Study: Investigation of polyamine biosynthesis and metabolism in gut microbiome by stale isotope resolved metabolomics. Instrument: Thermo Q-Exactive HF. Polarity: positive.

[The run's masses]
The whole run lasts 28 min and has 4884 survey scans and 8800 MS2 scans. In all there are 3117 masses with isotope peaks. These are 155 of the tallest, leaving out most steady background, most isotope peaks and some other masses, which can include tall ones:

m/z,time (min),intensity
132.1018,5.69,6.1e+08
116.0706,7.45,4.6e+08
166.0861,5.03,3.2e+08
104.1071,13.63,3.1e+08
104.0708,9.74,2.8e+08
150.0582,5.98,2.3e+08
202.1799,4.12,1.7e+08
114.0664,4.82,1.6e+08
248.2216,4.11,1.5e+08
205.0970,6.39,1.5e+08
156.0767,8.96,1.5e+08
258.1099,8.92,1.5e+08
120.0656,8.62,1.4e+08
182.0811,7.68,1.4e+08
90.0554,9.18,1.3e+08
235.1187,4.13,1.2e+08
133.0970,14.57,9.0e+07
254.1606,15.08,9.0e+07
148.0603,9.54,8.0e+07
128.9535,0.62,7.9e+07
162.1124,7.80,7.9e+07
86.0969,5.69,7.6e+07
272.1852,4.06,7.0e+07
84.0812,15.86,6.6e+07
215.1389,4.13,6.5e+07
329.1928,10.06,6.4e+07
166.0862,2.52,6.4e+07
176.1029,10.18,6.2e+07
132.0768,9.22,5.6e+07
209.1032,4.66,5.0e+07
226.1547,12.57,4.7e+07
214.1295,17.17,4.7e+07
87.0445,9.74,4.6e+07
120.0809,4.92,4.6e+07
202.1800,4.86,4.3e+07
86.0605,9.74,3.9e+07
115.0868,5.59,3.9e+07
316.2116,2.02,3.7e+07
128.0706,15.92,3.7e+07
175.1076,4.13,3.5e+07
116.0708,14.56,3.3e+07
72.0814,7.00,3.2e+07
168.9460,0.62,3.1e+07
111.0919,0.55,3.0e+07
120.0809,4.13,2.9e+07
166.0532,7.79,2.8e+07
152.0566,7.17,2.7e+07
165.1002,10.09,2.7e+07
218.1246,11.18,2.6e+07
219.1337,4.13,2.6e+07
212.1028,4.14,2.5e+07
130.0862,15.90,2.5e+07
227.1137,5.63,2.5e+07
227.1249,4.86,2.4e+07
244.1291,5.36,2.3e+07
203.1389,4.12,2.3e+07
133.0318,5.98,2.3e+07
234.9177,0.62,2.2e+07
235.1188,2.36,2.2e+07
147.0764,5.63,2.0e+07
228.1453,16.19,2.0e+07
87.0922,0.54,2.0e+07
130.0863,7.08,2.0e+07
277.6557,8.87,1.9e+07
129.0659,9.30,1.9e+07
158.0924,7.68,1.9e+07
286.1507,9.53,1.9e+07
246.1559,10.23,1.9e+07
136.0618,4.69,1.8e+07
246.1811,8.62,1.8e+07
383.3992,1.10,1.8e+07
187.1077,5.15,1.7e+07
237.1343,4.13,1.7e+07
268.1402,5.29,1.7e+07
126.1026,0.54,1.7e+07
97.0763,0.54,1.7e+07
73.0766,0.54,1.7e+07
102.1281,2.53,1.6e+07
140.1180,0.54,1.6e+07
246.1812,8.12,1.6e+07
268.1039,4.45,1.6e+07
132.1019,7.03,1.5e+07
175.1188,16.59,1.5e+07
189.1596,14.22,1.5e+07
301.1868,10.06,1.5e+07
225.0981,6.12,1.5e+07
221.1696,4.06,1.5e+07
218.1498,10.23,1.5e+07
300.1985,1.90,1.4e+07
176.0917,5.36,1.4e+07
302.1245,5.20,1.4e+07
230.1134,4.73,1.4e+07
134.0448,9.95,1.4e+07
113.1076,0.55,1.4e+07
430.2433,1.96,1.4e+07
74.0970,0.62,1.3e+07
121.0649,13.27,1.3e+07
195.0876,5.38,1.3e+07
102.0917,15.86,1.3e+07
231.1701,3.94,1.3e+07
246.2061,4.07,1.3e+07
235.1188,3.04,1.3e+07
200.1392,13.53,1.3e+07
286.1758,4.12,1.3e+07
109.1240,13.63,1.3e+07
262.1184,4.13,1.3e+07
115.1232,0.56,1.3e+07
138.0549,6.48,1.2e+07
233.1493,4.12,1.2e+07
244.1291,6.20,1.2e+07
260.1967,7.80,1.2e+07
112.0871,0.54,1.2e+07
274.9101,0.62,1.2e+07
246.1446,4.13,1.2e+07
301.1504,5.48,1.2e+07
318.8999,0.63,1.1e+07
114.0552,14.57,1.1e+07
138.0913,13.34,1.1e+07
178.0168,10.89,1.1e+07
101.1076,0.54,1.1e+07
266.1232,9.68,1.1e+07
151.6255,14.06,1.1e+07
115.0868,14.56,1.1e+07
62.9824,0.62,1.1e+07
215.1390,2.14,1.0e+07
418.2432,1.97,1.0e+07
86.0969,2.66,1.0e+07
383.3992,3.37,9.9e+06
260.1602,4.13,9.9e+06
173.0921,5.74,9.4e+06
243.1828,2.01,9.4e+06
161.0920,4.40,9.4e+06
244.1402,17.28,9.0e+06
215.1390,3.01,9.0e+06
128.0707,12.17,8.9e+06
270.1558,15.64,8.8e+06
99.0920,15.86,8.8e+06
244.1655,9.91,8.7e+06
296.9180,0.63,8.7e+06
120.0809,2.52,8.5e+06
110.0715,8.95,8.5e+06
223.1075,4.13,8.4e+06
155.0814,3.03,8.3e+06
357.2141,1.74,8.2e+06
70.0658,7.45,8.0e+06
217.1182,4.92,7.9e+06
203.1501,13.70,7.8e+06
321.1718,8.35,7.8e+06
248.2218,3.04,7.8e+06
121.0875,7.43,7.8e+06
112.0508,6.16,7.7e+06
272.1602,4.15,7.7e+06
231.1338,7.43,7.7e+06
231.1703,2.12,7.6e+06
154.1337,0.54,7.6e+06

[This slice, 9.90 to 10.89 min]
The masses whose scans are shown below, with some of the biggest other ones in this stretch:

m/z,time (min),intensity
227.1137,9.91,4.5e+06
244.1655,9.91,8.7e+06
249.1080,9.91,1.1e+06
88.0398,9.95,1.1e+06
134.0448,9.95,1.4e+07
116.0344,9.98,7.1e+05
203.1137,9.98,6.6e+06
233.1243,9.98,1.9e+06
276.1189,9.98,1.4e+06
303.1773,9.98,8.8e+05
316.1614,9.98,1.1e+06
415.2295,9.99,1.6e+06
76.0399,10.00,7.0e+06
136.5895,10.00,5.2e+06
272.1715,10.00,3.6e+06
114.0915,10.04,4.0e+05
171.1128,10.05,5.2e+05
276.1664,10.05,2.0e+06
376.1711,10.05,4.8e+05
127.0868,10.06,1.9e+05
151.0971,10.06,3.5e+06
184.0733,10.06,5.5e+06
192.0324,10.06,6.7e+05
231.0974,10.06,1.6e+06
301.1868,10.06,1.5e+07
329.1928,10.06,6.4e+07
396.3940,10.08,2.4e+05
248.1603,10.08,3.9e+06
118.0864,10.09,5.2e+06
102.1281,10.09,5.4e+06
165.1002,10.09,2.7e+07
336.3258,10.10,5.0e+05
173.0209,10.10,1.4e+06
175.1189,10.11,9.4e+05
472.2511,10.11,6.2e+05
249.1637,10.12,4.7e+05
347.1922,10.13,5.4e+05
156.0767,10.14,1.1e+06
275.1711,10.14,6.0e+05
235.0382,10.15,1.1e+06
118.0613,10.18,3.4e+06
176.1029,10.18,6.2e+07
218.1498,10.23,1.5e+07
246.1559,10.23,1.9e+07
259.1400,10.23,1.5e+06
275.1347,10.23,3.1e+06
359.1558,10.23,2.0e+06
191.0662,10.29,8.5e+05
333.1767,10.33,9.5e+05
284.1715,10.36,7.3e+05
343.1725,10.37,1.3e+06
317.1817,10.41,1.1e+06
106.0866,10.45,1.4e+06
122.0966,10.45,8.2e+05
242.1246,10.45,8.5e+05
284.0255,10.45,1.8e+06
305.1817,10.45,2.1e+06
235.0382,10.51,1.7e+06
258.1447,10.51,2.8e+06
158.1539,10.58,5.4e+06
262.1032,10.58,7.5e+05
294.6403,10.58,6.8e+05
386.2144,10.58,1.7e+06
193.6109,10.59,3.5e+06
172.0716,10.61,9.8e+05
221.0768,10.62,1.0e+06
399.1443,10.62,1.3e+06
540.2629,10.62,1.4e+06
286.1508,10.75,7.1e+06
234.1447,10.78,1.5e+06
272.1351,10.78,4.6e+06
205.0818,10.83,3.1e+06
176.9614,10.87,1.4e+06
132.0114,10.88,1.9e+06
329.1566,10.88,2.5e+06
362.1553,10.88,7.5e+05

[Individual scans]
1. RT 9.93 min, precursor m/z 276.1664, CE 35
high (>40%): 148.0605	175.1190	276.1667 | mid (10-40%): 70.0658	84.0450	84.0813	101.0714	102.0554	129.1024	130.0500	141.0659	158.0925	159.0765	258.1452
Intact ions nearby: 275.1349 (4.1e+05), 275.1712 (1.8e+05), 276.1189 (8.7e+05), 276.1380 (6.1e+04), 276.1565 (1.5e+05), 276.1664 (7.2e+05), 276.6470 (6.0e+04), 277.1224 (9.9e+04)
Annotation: Ion C10H22N5O4+, likely [M+H]+ of C10H21N5O4; structure open. (p = 0.96).
Ranked candidates for C10H21N5O4 [M+H]+: 0.23 Arginylthreonine, CC(O)C(NC(=O)C(N)CCCNC(=N)N)C(=O)O; 0.18 CC(O)C(N)C(=O)NC(CCCN=C(N)N)C(=O)O; 0.59 something else
Fragment ions: 276.1667 = C10H22N5O4+ precursor; 175.1190 = C6H15N4O2+; 159.0765 = C6H11N2O3+; 158.0925 = C6H12N3O2+; 148.0605 = C5H10NO4+; 141.0659 = C6H9N2O2+; 130.0500 = C5H8NO3+; 129.1024 = C6H13N2O+; 102.0554 = C4H8NO2+; 101.0714 = C4H9N2O+; 84.0813 = C5H10N+; 84.0450 = C4H6NO+; 70.0658 = C4H8N+

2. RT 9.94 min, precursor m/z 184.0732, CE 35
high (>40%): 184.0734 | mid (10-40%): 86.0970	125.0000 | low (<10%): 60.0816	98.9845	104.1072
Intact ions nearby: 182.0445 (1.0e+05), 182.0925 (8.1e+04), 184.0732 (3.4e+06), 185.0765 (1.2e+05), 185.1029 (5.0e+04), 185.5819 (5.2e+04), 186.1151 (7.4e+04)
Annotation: The ion is C5H15NO4P+. (p = 1.00).
Fragment ions: 184.0734 = C5H15NO4P+ precursor; 125.0000 = C2H6O4P+ (loss of C3H9N); 104.1072 = C5H14NO+ (loss of HPO3); 98.9845 = H4O4P+ (loss of C5H11N); 86.0970 = C5H12N+ (loss of H3PO4); 60.0816 = C3H10N+

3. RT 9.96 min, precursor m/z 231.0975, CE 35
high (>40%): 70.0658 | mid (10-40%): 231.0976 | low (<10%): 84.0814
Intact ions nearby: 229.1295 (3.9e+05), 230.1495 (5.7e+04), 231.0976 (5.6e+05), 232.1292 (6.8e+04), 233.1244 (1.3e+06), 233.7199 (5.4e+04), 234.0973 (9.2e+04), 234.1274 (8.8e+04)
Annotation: The ion is C9H15N2O5+. (p = 1.00).
Fragment ions: 231.0976 = C9H15N2O5+ precursor; 84.0814 = C5H10N+; 70.0658 = C4H8N+

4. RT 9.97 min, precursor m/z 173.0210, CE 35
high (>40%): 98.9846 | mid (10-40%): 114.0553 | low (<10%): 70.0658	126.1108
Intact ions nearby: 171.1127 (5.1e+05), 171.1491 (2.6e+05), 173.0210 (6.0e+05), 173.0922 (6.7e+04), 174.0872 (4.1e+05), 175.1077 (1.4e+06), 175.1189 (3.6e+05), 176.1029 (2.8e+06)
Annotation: The ion is C3H10O6P+. May be an in-source fragment. (p = 0.95).
Fragment ions: 98.9846 = H4O4P+ (loss of C3H6O2)

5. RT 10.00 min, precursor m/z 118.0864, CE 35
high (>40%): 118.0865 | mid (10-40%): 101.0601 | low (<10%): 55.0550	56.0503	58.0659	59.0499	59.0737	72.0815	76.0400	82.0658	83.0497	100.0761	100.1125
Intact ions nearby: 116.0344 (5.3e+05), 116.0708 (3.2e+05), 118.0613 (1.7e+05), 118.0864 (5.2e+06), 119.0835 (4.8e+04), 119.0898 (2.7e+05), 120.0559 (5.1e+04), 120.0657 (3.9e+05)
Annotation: Level 3: C5H11NO2 | [M+H]+ | 5-aminopentanoate or isomer | NCCCCC(=O)O The spectrum does not separate it from 3-Amino-2,2-dimethylpropanoic acid (CC(C)(CN)C(=O)O).
Fragment ions: 118.0865 = C5H12NO2+ precursor; 101.0601 = C5H9O2+ (loss of NH3); 100.0761 = C5H10NO+ (loss of H2O); 83.0497 = C5H7O+ (loss of H2O + NH3); 82.0658 = C5H8N+ (loss of 2 H2O); 72.0815 = C4H10N+ (loss of CH2O2); 59.0499 = C3H7O+ (loss of C2H5NO); 58.0659 = C3H8N+ (loss of C2H4O2); 56.0503 = C3H6N+ (loss of C2H6O2); 55.0550 = C4H7+ (loss of CH5NO2)

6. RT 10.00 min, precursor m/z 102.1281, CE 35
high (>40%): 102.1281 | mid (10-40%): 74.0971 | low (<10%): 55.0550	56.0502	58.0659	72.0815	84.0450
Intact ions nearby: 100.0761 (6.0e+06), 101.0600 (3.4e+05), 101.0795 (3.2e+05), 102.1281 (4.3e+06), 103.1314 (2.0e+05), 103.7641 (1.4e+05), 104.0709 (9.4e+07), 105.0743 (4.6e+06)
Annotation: Ion C6H16N+, likely [M+H]+ of C6H15N; structure open. (p = 0.92).
Ranked candidates for C6H15N [M+H]+: 0.45 Triethylamine, CCN(CC)CC; 0.55 something else
Fragment ions: 102.1281 = C6H16N+ precursor; 74.0971 = C4H12N+ (loss of C2H4); 72.0815 = C4H10N+ (loss of C2H6); 58.0659 = C3H8N+ (loss of C3H8); 55.0550 = C4H7+

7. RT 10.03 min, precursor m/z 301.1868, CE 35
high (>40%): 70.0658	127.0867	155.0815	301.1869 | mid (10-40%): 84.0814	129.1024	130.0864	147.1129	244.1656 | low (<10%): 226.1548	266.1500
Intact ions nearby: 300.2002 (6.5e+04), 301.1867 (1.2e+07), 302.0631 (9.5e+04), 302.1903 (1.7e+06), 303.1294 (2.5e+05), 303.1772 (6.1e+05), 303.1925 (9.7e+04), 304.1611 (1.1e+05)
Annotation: [M+H]+ of C13H24N4O4; a weak lead is glycylprolyllysine, NCCCCC(NC(=O)C1CCCN1C(=O)CN)C(=O)O or something close to it. (p = 0.54).
Fragment ions: 301.1869 = C13H25N4O4+ precursor; 266.1500 = C13H20N3O3+ (loss of H2O + NH3); 244.1656 = C11H22N3O3+ (loss of C2H3NO); 226.1548 = C11H20N3O2+ (loss of C2H5NO2); 155.0815 = C7H11N2O2+; 147.1129 = C6H15N2O2+; 130.0864 = C6H12NO2+; 129.1024 = C6H13N2O+; 127.0867 = C6H11N2O+; 84.0814 = C5H10N+; 70.0658 = C4H8N+

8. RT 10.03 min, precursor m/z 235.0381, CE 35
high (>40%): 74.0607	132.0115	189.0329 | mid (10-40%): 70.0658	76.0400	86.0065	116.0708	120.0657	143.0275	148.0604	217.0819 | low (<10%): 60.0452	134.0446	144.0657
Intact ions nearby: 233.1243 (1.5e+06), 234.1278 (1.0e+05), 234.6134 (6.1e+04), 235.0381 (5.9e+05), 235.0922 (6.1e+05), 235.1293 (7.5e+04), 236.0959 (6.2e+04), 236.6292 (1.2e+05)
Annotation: Ion C7H11N2O5S+, likely [M+H]+ of C7H10N2O5S; structure open. (p = 0.96).
Ranked candidates for C7H10N2O5S [M+H]+: 0.13 O=C(O)CNC(=O)C1CSC(C(=O)O)N1 (in silico); 0.04 O=C1NC(C(=O)NC(CO)C(=O)O)CS1; 0.83 something else
Fragment ions: 189.0329 = C6H9N2O3S+ (loss of CH2O2); 148.0604 = C5H10NO4+ (loss of C2HNOS); 144.0657 = C6H10NO3+ (loss of CHNO2S); 143.0275 = C5H7N2OS+ (loss of C2H4O4); 134.0446 = C4H8NO4+; 132.0115 = C4H6NO2S+; 120.0657 = C4H10NO3+; 116.0708 = C5H10NO2+; 86.0065 = C3H4NS+; 76.0400 = C2H6NO2+; 74.0607 = C3H8NO+; 70.0658 = C4H8N+; 60.0452 = C2H6NO+

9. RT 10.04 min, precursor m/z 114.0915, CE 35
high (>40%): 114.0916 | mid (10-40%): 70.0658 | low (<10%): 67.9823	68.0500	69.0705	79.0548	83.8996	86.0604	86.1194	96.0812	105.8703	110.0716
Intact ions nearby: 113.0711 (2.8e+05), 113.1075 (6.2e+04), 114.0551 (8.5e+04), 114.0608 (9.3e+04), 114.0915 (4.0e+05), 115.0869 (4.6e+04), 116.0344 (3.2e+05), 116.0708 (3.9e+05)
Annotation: The ion is C6H12NO+. (p = 1.00).
Ranked candidates: 0.16 Aminocaproic acid, NCCCCCC(=O)O as [M+H-H2O]+; 0.07 Caprolactam, OC1=NCCCCC1 as [M+H]+; 0.05 azepane-2,7-diol, OC1CCCCC(O)N1 as [M+H-H2O]+; 0.04 azepane-3,6-diol, OC1CCC(O)CNC1 as [M+H-H2O]+; 0.68 something else
Fragment ions: 114.0916 = C6H12NO+ precursor; 96.0812 = C6H10N+ (loss of H2O); 86.0604 = C4H8NO+ (loss of C2H4); 79.0548 = C6H7+ (loss of H2O + NH3); 70.0658 = C4H8N+ (loss of C2H4O); 69.0705 = C5H9+ (loss of CH3NO); 68.0500 = C4H6N+ (loss of C2H6O)

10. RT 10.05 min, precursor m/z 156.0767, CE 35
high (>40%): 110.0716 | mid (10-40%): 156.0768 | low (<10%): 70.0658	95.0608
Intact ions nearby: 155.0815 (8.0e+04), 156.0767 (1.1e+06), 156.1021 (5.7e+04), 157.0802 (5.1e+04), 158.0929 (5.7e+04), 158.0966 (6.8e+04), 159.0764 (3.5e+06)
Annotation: The ion is C6H10N3O2+. May be an in-source fragment. (p = 1.00).
Fragment ions: 156.0768 = C6H10N3O2+ precursor; 110.0716 = C5H8N3+ (loss of CH2O2); 95.0608 = C5H7N2+ (loss of CH3NO2); 70.0658 = C4H8N+ (loss of C2H2N2O2)

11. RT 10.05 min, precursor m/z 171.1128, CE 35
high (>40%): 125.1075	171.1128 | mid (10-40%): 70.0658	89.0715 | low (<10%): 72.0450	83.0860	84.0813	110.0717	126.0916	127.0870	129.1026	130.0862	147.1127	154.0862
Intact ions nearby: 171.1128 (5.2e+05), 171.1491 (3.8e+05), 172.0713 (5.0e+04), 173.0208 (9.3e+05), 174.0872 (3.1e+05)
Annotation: The ion is C8H15N2O2+. (p = 1.00).
Fragment ions: 171.1128 = C8H15N2O2+ precursor; 154.0862 = C8H12NO2+ (loss of NH3); 130.0862 = C6H12NO2+ (loss of C2H3N); 129.1026 = C6H13N2O+ (loss of C2H2O); 127.0870 = C6H11N2O+ (loss of C2H4O); 126.0916 = C7H12NO+ (loss of CH3NO); 125.1075 = C7H13N2+ (loss of CH2O2); 89.0715 = C3H9N2O+ (loss of C5H6O); 84.0813 = C5H10N+ (loss of C3H5NO2); 83.0860 = C6H11+ (loss of C2H4N2O2); 72.0450 = C3H6NO+ (loss of C5H9NO); 70.0658 = C4H8N+

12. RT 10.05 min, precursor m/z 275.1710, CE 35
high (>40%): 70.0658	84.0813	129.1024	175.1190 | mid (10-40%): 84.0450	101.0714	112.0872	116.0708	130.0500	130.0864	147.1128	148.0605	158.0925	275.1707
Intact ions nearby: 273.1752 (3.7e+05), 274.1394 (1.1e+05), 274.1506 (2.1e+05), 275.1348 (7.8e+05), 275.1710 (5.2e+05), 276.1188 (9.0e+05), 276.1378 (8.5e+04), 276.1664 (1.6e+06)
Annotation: The ion is C11H23N4O4+. This ion alone may not settle the call. (p = 0.96).
Fragment ions: 275.1707 = C11H23N4O4+ precursor; 175.1190 = C6H15N4O2+; 158.0925 = C6H12N3O2+; 148.0605 = C5H10NO4+; 147.1128 = C6H15N2O2+; 130.0864 = C6H12NO2+; 130.0500 = C5H8NO3+; 129.1024 = C6H13N2O+; 116.0708 = C5H10NO2+; 112.0872 = C5H10N3+; 101.0714 = C4H9N2O+; 84.0813 = C5H10N+; 84.0450 = C4H6NO+; 70.0658 = C4H8N+

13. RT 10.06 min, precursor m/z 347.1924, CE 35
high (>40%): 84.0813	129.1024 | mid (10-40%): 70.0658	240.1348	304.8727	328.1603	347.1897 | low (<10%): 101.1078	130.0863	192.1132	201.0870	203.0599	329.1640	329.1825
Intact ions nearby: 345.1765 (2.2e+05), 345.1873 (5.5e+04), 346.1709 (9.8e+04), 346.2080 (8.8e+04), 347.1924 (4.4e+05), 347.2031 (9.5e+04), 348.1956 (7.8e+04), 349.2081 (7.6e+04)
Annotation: Ion C14H27N4O6+, likely [M+H]+ of C14H26N4O6; structure open. (p = 0.97).
Fragment ions: 347.1897 = C14H27N4O6+ precursor; 329.1825 = C14H25N4O5+ (loss of H2O); 240.1348 = C11H18N3O3+; 201.0870 = C8H13N2O4+; 130.0863 = C6H12NO2+; 129.1024 = C6H13N2O+; 101.1078 = C5H13N2+; 84.0813 = C5H10N+; 70.0658 = C4H8N+

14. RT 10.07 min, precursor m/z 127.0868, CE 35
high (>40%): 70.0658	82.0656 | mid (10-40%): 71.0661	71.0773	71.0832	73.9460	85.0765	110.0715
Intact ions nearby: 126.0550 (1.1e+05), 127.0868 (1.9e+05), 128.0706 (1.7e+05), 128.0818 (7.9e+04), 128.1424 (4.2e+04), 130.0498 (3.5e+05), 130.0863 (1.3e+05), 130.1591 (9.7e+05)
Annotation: Appears at about the same time as scan 7, which has this ion among its fragments, so it may be a piece broken off in the ion source. From this scan alone: Best ion formula, uncertain: C6H11N2O+. May be an in-source fragment. (p = 0.68).
Fragment ions: 85.0765 = C4H9N2+ (loss of C2H2O); 82.0656 = C5H8N+ (loss of CH3NO); 70.0658 = C4H8N+ (loss of C2H3NO)

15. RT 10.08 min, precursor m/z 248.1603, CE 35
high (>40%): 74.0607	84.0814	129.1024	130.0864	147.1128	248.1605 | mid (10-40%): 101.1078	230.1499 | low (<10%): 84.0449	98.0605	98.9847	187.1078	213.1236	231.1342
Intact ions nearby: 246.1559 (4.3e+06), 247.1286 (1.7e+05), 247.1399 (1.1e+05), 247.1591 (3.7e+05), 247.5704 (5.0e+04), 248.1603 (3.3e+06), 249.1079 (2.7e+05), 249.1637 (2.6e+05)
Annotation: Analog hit: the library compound | NC(CCCCNC(=O)CCC(N)C(=O)O)C(=O)O | [M+H]+ | delta -27.9949 | -CO. So [M+H]+ of C10H21N3O4. The formula is firmer than the structure.
Fragment ions: 248.1605 = C10H22N3O4+ precursor; 231.1342 = C10H19N2O4+ (loss of NH3); 230.1499 = C10H20N3O3+ (loss of H2O); 213.1236 = C10H17N2O3+ (loss of H2O + NH3); 187.1078 = C8H15N2O3+ (loss of C2H7NO); 147.1128 = C6H15N2O2+; 130.0864 = C6H12NO2+; 129.1024 = C6H13N2O+; 101.1078 = C5H13N2+; 84.0814 = C5H10N+; 84.0449 = C4H6NO+; 74.0607 = C3H8NO+

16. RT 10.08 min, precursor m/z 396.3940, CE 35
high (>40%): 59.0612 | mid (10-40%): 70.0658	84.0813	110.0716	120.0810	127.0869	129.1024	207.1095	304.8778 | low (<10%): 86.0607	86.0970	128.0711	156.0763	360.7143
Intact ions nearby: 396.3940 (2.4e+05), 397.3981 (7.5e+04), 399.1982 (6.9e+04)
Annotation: By mass alone: 129.1024 C6H13N2O+, 128.0711 C6H10NO2+, 127.0869 C6H11N2O+, 120.0810 C8H10N+, 110.0716 C5H8N3+, 86.0970 C5H12N+, 86.0607 C4H8NO+, 84.0813 C5H10N+, 70.0658 C4H8N+. No formula scored well. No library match.

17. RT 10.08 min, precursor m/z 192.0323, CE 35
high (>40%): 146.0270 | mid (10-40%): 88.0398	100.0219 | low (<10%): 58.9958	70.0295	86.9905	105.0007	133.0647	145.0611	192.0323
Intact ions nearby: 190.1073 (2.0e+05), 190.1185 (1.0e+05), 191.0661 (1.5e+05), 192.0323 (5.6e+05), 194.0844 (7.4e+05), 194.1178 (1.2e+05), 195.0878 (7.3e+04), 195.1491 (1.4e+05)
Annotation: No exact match. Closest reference: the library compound, O=C(O)CC(NCCS)C(=O)O ([M+H]+ 194.0482), shifted by -2.0157 (-H2). Likely C6H9NO4S, observed as [M+H]+. Likely change: two fewer hydrogens (one more ring or double bond). The scaffold is a hypothesis.
Fragment ions: 192.0323 = C6H10NO4S+ precursor; 146.0270 = C5H8NO2S+ (loss of CH2O2); 105.0007 = C3H5O2S+ (loss of C3H5NO2); 100.0219 = C4H6NS+ (loss of C2H4O4); 88.0398 = C3H6NO2+; 86.9905 = C3H3OS+; 58.9958 = C2H3S+

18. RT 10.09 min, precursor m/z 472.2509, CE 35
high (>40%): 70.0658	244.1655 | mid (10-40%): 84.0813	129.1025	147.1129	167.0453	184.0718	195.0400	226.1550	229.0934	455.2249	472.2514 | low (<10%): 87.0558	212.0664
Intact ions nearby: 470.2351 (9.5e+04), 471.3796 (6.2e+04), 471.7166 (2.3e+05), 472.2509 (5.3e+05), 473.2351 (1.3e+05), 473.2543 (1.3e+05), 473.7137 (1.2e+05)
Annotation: Ion C19H34N7O7+, likely [M+H]+ of C19H33N7O7; structure open. (p = 1.00). Likely class: Polypeptides.
Ranked candidates for C19H33N7O7 [M+H]+: 0.19 NCCCCC(NC(=O)C1CCCN1C(=O)C(CC(N)=O)NC(=O)C(N)CC(N)=O)C(=O)O (in silico); 0.81 something else
Fragment ions: 472.2514 = C19H34N7O7+ precursor; 455.2249 = C19H31N6O7+ (loss of NH3); 244.1655 = C11H22N3O3+; 229.0934 = C8H13N4O4+; 226.1550 = C11H20N3O2+; 212.0664 = C8H10N3O4+; 195.0400 = C8H7N2O4+; 184.0718 = C7H10N3O3+; 167.0453 = C7H7N2O3+; 147.1129 = C6H15N2O2+; 129.1025 = C6H13N2O+; 87.0558 = C3H7N2O+; 84.0813 = C5H10N+; 70.0658 = C4H8N+

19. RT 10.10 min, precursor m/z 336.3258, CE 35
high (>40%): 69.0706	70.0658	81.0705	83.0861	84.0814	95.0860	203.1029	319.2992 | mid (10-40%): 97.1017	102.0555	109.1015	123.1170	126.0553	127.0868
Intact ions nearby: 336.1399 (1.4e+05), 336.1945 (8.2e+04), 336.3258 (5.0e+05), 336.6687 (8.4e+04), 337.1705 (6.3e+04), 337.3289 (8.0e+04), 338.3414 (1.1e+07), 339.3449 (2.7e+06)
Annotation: Best ion formula, uncertain: C22H42NO+. (p = 0.70).
Fragment ions: 123.1170 = C9H15+; 109.1015 = C8H13+; 97.1017 = C7H13+; 95.0860 = C7H11+; 84.0814 = C5H10N+; 83.0861 = C6H11+; 81.0705 = C6H9+; 70.0658 = C4H8N+; 69.0706 = C5H9+

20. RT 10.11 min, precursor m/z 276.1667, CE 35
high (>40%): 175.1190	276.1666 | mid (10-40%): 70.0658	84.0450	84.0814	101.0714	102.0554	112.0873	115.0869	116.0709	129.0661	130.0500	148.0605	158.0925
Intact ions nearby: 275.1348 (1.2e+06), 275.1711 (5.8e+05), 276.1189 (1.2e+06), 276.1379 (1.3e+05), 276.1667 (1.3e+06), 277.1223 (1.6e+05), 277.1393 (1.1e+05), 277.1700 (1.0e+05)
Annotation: Ion C10H22N5O4+, likely [M+H]+ of C10H21N5O4; structure open. (p = 0.99).
Ranked candidates for C10H21N5O4 [M+H]+: 0.23 Arginylthreonine, CC(O)C(NC(=O)C(N)CCCNC(=N)N)C(=O)O; 0.18 CC(O)C(N)C(=O)NC(CCCN=C(N)N)C(=O)O; 0.59 something else
Fragment ions: 276.1666 = C10H22N5O4+ precursor; 175.1190 = C6H15N4O2+; 158.0925 = C6H12N3O2+; 148.0605 = C5H10NO4+; 130.0500 = C5H8NO3+; 129.0661 = C5H9N2O2+; 116.0709 = C5H10NO2+; 115.0869 = C5H11N2O+; 112.0873 = C5H10N3+; 102.0554 = C4H8NO2+; 101.0714 = C4H9N2O+; 84.0814 = C5H10N+; 84.0450 = C4H6NO+; 70.0658 = C4H8N+

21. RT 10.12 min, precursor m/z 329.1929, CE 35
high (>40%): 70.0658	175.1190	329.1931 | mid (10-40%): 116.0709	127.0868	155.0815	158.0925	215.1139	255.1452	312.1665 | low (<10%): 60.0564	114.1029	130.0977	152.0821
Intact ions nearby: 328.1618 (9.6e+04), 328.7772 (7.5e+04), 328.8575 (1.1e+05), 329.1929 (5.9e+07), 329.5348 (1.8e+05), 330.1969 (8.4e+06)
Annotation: [M+H]+ of C13H24N6O4; probably H-Gly-Pro-Arg-OH, NCC(=O)N1CCCC1C(=O)NC(CCCN=C(N)N)C(=O)O or a near isomer. (p = 0.74). Likely class: Polypeptides.
Fragment ions: 329.1931 = C13H25N6O4+ precursor; 312.1665 = C13H22N5O4+ (loss of NH3); 255.1452 = C11H19N4O3+ (loss of C2H6N2O); 215.1139 = C8H15N4O3+; 175.1190 = C6H15N4O2+; 158.0925 = C6H12N3O2+; 155.0815 = C7H11N2O2+; 152.0821 = C7H10N3O+; 130.0977 = C5H12N3O+; 127.0868 = C6H11N2O+; 116.0709 = C5H10NO2+; 114.1029 = C5H12N3+; 70.0658 = C4H8N+

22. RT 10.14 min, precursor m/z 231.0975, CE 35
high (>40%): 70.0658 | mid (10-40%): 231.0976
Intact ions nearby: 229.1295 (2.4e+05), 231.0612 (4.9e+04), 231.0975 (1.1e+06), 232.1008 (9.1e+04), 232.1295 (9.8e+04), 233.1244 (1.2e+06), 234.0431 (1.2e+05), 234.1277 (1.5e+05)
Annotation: [M+H]+ of C9H14N2O5; a weak lead is H-Pro-Asp-OH, O=C(O)CC(NC(=O)C1CCCN1)C(=O)O or something close to it. (p = 0.65).
Fragment ions: 231.0976 = C9H15N2O5+ precursor; 70.0658 = C4H8N+

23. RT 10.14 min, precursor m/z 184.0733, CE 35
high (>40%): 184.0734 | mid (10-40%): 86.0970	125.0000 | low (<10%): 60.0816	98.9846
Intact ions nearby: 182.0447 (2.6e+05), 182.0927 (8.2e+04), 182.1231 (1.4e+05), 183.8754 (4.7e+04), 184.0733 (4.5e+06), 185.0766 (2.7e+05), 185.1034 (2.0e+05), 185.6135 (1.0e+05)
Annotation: The ion is C5H15NO4P+. (p = 1.00).
Fragment ions: 184.0734 = C5H15NO4P+ precursor; 125.0000 = C2H6O4P+ (loss of C3H9N); 98.9846 = H4O4P+ (loss of C5H11N); 86.0970 = C5H12N+ (loss of H3PO4); 60.0816 = C3H10N+

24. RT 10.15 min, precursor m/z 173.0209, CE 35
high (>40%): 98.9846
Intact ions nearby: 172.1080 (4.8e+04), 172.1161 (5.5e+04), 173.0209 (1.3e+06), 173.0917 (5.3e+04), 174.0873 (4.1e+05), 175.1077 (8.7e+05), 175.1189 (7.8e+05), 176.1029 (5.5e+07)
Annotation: [M+H]+ of C3H9O6P; best candidate, uncertain: Glycerol 3-phosphate, O=P(O)(O)OCC(O)CO. (p = 0.52).
Ranked candidates for C3H9O6P [M+H]+: 0.52 Glycerol 3-phosphate, O=P(O)(O)OCC(O)CO; 0.13 Glycerol 2-phosphate, O=P(O)(O)OC(CO)CO; 0.35 something else
Fragment ions: 98.9846 = H4O4P+ (loss of C3H6O2)

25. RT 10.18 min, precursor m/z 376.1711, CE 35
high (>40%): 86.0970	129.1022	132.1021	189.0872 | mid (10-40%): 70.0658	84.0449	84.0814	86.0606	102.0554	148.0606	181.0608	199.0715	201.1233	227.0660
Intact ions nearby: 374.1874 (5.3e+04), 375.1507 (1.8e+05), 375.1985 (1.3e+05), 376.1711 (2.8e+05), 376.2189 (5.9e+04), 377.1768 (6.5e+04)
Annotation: [M+H]+ of C15H25N3O8; a weak lead is Leu-Glu-Asp, CC(C)CC(N)C(=O)NC(CCC(=O)O)C(=O)NC(CC(=O)O)C(=O)O or something close to it. (p = 0.51).
Fragment ions: 227.0660 = C9H11N2O5+; 201.1233 = C9H17N2O3+; 199.0715 = C8H11N2O4+; 189.0872 = C7H13N2O4+; 181.0608 = C8H9N2O3+; 148.0606 = C5H10NO4+; 132.1021 = C6H14NO2+; 129.1022 = C6H13N2O+; 102.0554 = C4H8NO2+; 86.0970 = C5H12N+; 86.0606 = C4H8NO+; 84.0814 = C5H10N+; 84.0449 = C4H6NO+; 70.0658 = C4H8N+

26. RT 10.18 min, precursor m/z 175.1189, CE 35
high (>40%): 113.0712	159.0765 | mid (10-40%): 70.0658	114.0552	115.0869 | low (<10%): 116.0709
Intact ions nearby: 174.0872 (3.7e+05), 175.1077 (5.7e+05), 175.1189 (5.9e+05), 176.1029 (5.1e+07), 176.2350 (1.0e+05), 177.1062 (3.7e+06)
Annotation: Appears at about the same time as scan 21, which has this ion among its fragments, so it may be a piece formed before the scan. Without that clue: The ion is C6H15N4O2+. (p = 1.00) The spectrum may be mixed.
Fragment ions: 116.0709 = C5H10NO2+ (loss of CH5N3); 115.0869 = C5H11N2O+ (loss of CH4N2O); 114.0552 = C5H8NO2+ (loss of CH7N3); 113.0712 = C5H9N2O+ (loss of CH6N2O); 70.0658 = C4H8N+

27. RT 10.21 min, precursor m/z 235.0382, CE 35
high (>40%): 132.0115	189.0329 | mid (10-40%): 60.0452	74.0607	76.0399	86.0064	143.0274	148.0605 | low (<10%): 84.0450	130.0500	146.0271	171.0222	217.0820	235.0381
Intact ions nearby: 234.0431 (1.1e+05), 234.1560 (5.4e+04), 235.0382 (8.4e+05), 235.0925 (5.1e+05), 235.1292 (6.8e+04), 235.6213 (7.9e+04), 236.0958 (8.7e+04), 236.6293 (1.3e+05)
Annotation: Ion C7H11N2O5S+, likely [M+H]+ of C7H10N2O5S; structure open. (p = 1.00).
Ranked candidates for C7H10N2O5S [M+H]+: 0.13 O=C(O)CNC(=O)C1CSC(C(=O)O)N1 (in silico); 0.04 O=C1NC(C(=O)NC(CO)C(=O)O)CS1; 0.83 something else
Fragment ions: 235.0381 = C7H11N2O5S+ precursor; 189.0329 = C6H9N2O3S+ (loss of CH2O2); 171.0222 = C6H7N2O2S+ (loss of CH2O2 + H2O); 148.0605 = C5H10NO4+ (loss of C2HNOS); 146.0271 = C5H8NO2S+ (loss of C2H3NO3); 143.0274 = C5H7N2OS+ (loss of C2H4O4); 132.0115 = C4H6NO2S+; 130.0500 = C5H8NO3+; 86.0064 = C3H4NS+; 84.0450 = C4H6NO+; 76.0399 = C2H6NO2+; 74.0607 = C3H8NO+; 60.0452 = C2H6NO+

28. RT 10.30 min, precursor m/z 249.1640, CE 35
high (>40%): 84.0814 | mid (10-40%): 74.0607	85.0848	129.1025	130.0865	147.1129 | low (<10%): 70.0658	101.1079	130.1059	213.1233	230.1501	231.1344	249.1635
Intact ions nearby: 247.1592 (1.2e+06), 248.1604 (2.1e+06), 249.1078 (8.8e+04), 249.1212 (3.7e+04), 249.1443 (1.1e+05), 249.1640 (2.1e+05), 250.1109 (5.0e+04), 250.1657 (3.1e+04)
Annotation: Ion C10H22N3O4+, likely [M+H]+ of C10H21N3O4; structure open. (p = 0.86) Likely class: Carboxylic acids and derivatives. The selected precursor is its M+1 isotope peak. The spectrum may be mixed.

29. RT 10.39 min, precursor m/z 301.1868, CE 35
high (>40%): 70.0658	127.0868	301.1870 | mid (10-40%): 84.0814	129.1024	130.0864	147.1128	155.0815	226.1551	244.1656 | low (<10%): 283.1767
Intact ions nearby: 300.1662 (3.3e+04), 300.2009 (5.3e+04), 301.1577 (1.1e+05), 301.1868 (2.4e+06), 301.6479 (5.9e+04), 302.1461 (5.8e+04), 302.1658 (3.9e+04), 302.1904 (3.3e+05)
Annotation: [M+H]+ of C13H24N4O4; a weak lead is glycylprolyllysine, NCCCCC(NC(=O)C1CCCN1C(=O)CN)C(=O)O or something close to it. (p = 0.54). Likely class: Polypeptides.
Fragment ions: 301.1870 = C13H25N4O4+ precursor; 283.1767 = C13H23N4O3+ (loss of H2O); 244.1656 = C11H22N3O3+ (loss of C2H3NO); 226.1551 = C11H20N3O2+ (loss of C2H5NO2); 155.0815 = C7H11N2O2+; 147.1128 = C6H15N2O2+; 130.0864 = C6H12NO2+; 129.1024 = C6H13N2O+; 127.0868 = C6H11N2O+; 84.0814 = C5H10N+; 70.0658 = C4H8N+

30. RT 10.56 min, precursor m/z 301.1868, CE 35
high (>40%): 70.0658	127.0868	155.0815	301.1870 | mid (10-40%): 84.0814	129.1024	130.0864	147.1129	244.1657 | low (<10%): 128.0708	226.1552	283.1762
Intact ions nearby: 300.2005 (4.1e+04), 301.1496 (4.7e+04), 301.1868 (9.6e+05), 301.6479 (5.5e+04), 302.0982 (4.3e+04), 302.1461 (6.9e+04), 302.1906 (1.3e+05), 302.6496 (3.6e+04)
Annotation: [M+H]+ of C13H24N4O4; a weak lead is glycylprolyllysine, NCCCCC(NC(=O)C1CCCN1C(=O)CN)C(=O)O or something close to it. (p = 0.54).
Fragment ions: 301.1870 = C13H25N4O4+ precursor; 283.1762 = C13H23N4O3+ (loss of H2O); 244.1657 = C11H22N3O3+ (loss of C2H3NO); 226.1552 = C11H20N3O2+ (loss of C2H5NO2); 155.0815 = C7H11N2O2+; 147.1129 = C6H15N2O2+; 130.0864 = C6H12NO2+; 129.1024 = C6H13N2O+; 128.0708 = C6H10NO2+; 127.0868 = C6H11N2O+; 84.0814 = C5H10N+; 70.0658 = C4H8N+

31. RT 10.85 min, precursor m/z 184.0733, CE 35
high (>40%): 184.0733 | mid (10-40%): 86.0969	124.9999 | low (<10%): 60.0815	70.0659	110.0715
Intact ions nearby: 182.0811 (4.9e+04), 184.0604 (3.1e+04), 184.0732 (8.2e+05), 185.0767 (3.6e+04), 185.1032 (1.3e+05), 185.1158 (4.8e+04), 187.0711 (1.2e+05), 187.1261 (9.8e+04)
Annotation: The ion is C5H15NO4P+. (p = 1.00).
Fragment ions: 184.0733 = C5H15NO4P+ precursor; 124.9999 = C2H6O4P+ (loss of C3H9N); 86.0969 = C5H12N+ (loss of H3PO4); 70.0659 = C4H8N+; 60.0815 = C3H10N+

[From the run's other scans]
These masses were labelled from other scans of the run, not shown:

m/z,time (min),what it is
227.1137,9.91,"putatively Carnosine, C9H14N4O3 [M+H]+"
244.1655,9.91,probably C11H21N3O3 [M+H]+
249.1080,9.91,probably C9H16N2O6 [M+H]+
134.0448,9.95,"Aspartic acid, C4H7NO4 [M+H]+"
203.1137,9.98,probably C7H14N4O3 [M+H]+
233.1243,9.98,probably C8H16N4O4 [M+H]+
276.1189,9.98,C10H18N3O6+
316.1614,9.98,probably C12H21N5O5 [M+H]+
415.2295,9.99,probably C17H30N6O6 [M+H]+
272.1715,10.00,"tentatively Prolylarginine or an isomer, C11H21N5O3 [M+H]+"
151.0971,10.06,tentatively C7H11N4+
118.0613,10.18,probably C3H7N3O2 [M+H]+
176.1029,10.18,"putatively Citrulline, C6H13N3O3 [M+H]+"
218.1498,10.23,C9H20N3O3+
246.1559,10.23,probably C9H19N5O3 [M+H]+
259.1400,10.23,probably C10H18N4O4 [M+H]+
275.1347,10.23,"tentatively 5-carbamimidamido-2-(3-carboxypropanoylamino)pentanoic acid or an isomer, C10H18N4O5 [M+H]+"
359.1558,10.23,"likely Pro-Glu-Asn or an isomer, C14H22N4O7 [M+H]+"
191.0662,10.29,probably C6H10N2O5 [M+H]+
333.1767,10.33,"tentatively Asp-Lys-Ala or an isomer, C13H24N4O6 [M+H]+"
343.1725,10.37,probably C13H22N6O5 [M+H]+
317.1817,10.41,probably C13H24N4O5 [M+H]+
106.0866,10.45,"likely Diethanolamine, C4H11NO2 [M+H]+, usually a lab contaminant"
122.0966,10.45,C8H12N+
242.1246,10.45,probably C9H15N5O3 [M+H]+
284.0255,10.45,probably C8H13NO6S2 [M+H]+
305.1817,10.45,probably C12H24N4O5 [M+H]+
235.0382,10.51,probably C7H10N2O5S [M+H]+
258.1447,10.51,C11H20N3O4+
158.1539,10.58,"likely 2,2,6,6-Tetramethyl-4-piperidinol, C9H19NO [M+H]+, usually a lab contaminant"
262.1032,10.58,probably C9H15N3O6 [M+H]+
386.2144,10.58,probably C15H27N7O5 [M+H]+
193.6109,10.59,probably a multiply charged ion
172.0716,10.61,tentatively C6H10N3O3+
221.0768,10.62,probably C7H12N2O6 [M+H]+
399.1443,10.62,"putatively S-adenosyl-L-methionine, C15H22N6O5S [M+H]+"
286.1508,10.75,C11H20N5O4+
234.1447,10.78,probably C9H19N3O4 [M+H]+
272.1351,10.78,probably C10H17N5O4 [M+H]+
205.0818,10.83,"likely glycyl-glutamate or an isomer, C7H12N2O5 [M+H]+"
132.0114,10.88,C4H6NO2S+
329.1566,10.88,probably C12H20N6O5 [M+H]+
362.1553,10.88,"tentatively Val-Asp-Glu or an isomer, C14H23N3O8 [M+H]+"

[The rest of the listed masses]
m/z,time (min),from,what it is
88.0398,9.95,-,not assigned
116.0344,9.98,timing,probably [M+H-H2O]+ of the molecule that gives 134.0448 (Aspartic acid)
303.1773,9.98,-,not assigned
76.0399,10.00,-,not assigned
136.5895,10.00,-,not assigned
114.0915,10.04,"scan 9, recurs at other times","C6H12NO+ (perhaps background, or a peak's tail)"
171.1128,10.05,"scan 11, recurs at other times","C8H15N2O2+ (perhaps background, or a peak's tail)"
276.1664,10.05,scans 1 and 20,probably C10H21N5O4 [M+H]+
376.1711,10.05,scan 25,"tentatively Leu-Glu-Asp or an isomer, C15H25N3O8 [M+H]+"
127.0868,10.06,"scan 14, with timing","C6H11N2O+, probably an in-source fragment of the molecule that gives 329.1928 (likely H-Gly-Pro-Arg-OH or an isomer)"
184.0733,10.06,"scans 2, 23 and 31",C5H15NO4P+
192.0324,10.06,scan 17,probably C6H9NO4S [M+H]+
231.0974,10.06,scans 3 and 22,"tentatively H-Pro-Asp-OH or an isomer, C9H14N2O5 [M+H]+"
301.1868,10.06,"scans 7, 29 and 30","tentatively glycylprolyllysine or an isomer, C13H24N4O4 [M+H]+"
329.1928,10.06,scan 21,"likely H-Gly-Pro-Arg-OH or an isomer, C13H24N6O4 [M+H]+"
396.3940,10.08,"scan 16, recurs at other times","not assigned (perhaps background, or a peak's tail)"
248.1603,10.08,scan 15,probably C10H21N3O4 [M+H]+
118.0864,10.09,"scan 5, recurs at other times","tentatively 5-aminopentanoate or an isomer, C5H11NO2 [M+H]+ (perhaps background, or a peak's tail)"
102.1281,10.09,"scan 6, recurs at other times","probably C6H15N [M+H]+ (perhaps background, or a peak's tail)"
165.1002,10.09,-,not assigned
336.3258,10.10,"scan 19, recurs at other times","tentatively C22H42NO+ (perhaps background, or a peak's tail)"
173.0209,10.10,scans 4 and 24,"tentatively Glycerol 3-phosphate, C3H9O6P [M+H]+"
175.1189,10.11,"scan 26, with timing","C6H15N4O2+, probably an in-source fragment of the molecule that gives 329.1928 (likely H-Gly-Pro-Arg-OH or an isomer)"
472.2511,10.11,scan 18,probably C19H33N7O7 [M+H]+
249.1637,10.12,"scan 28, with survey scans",probably an isotope peak of 248.1603
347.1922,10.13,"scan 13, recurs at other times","probably C14H26N4O6 [M+H]+ (perhaps background, or a peak's tail)"
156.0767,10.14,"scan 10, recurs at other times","C6H10N3O2+ (perhaps background, or a peak's tail)"
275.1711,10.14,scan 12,probably C11H23N4O4+
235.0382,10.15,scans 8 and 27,probably C7H10N2O5S [M+H]+
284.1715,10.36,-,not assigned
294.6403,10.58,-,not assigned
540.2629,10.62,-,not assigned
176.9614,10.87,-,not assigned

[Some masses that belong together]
- At 9.95 min, 2 masses probably come from one molecule, Aspartic acid (C4H7NO4): 134.0448 [M+H]+ and 116.0344 [M+H-H2O]+.
- At 10.06 min, 3 masses probably come from one molecule, likely H-Gly-Pro-Arg-OH or an isomer (C13H24N6O4): 329.1928 [M+H]+, 127.0868 fragment and 175.1189 fragment.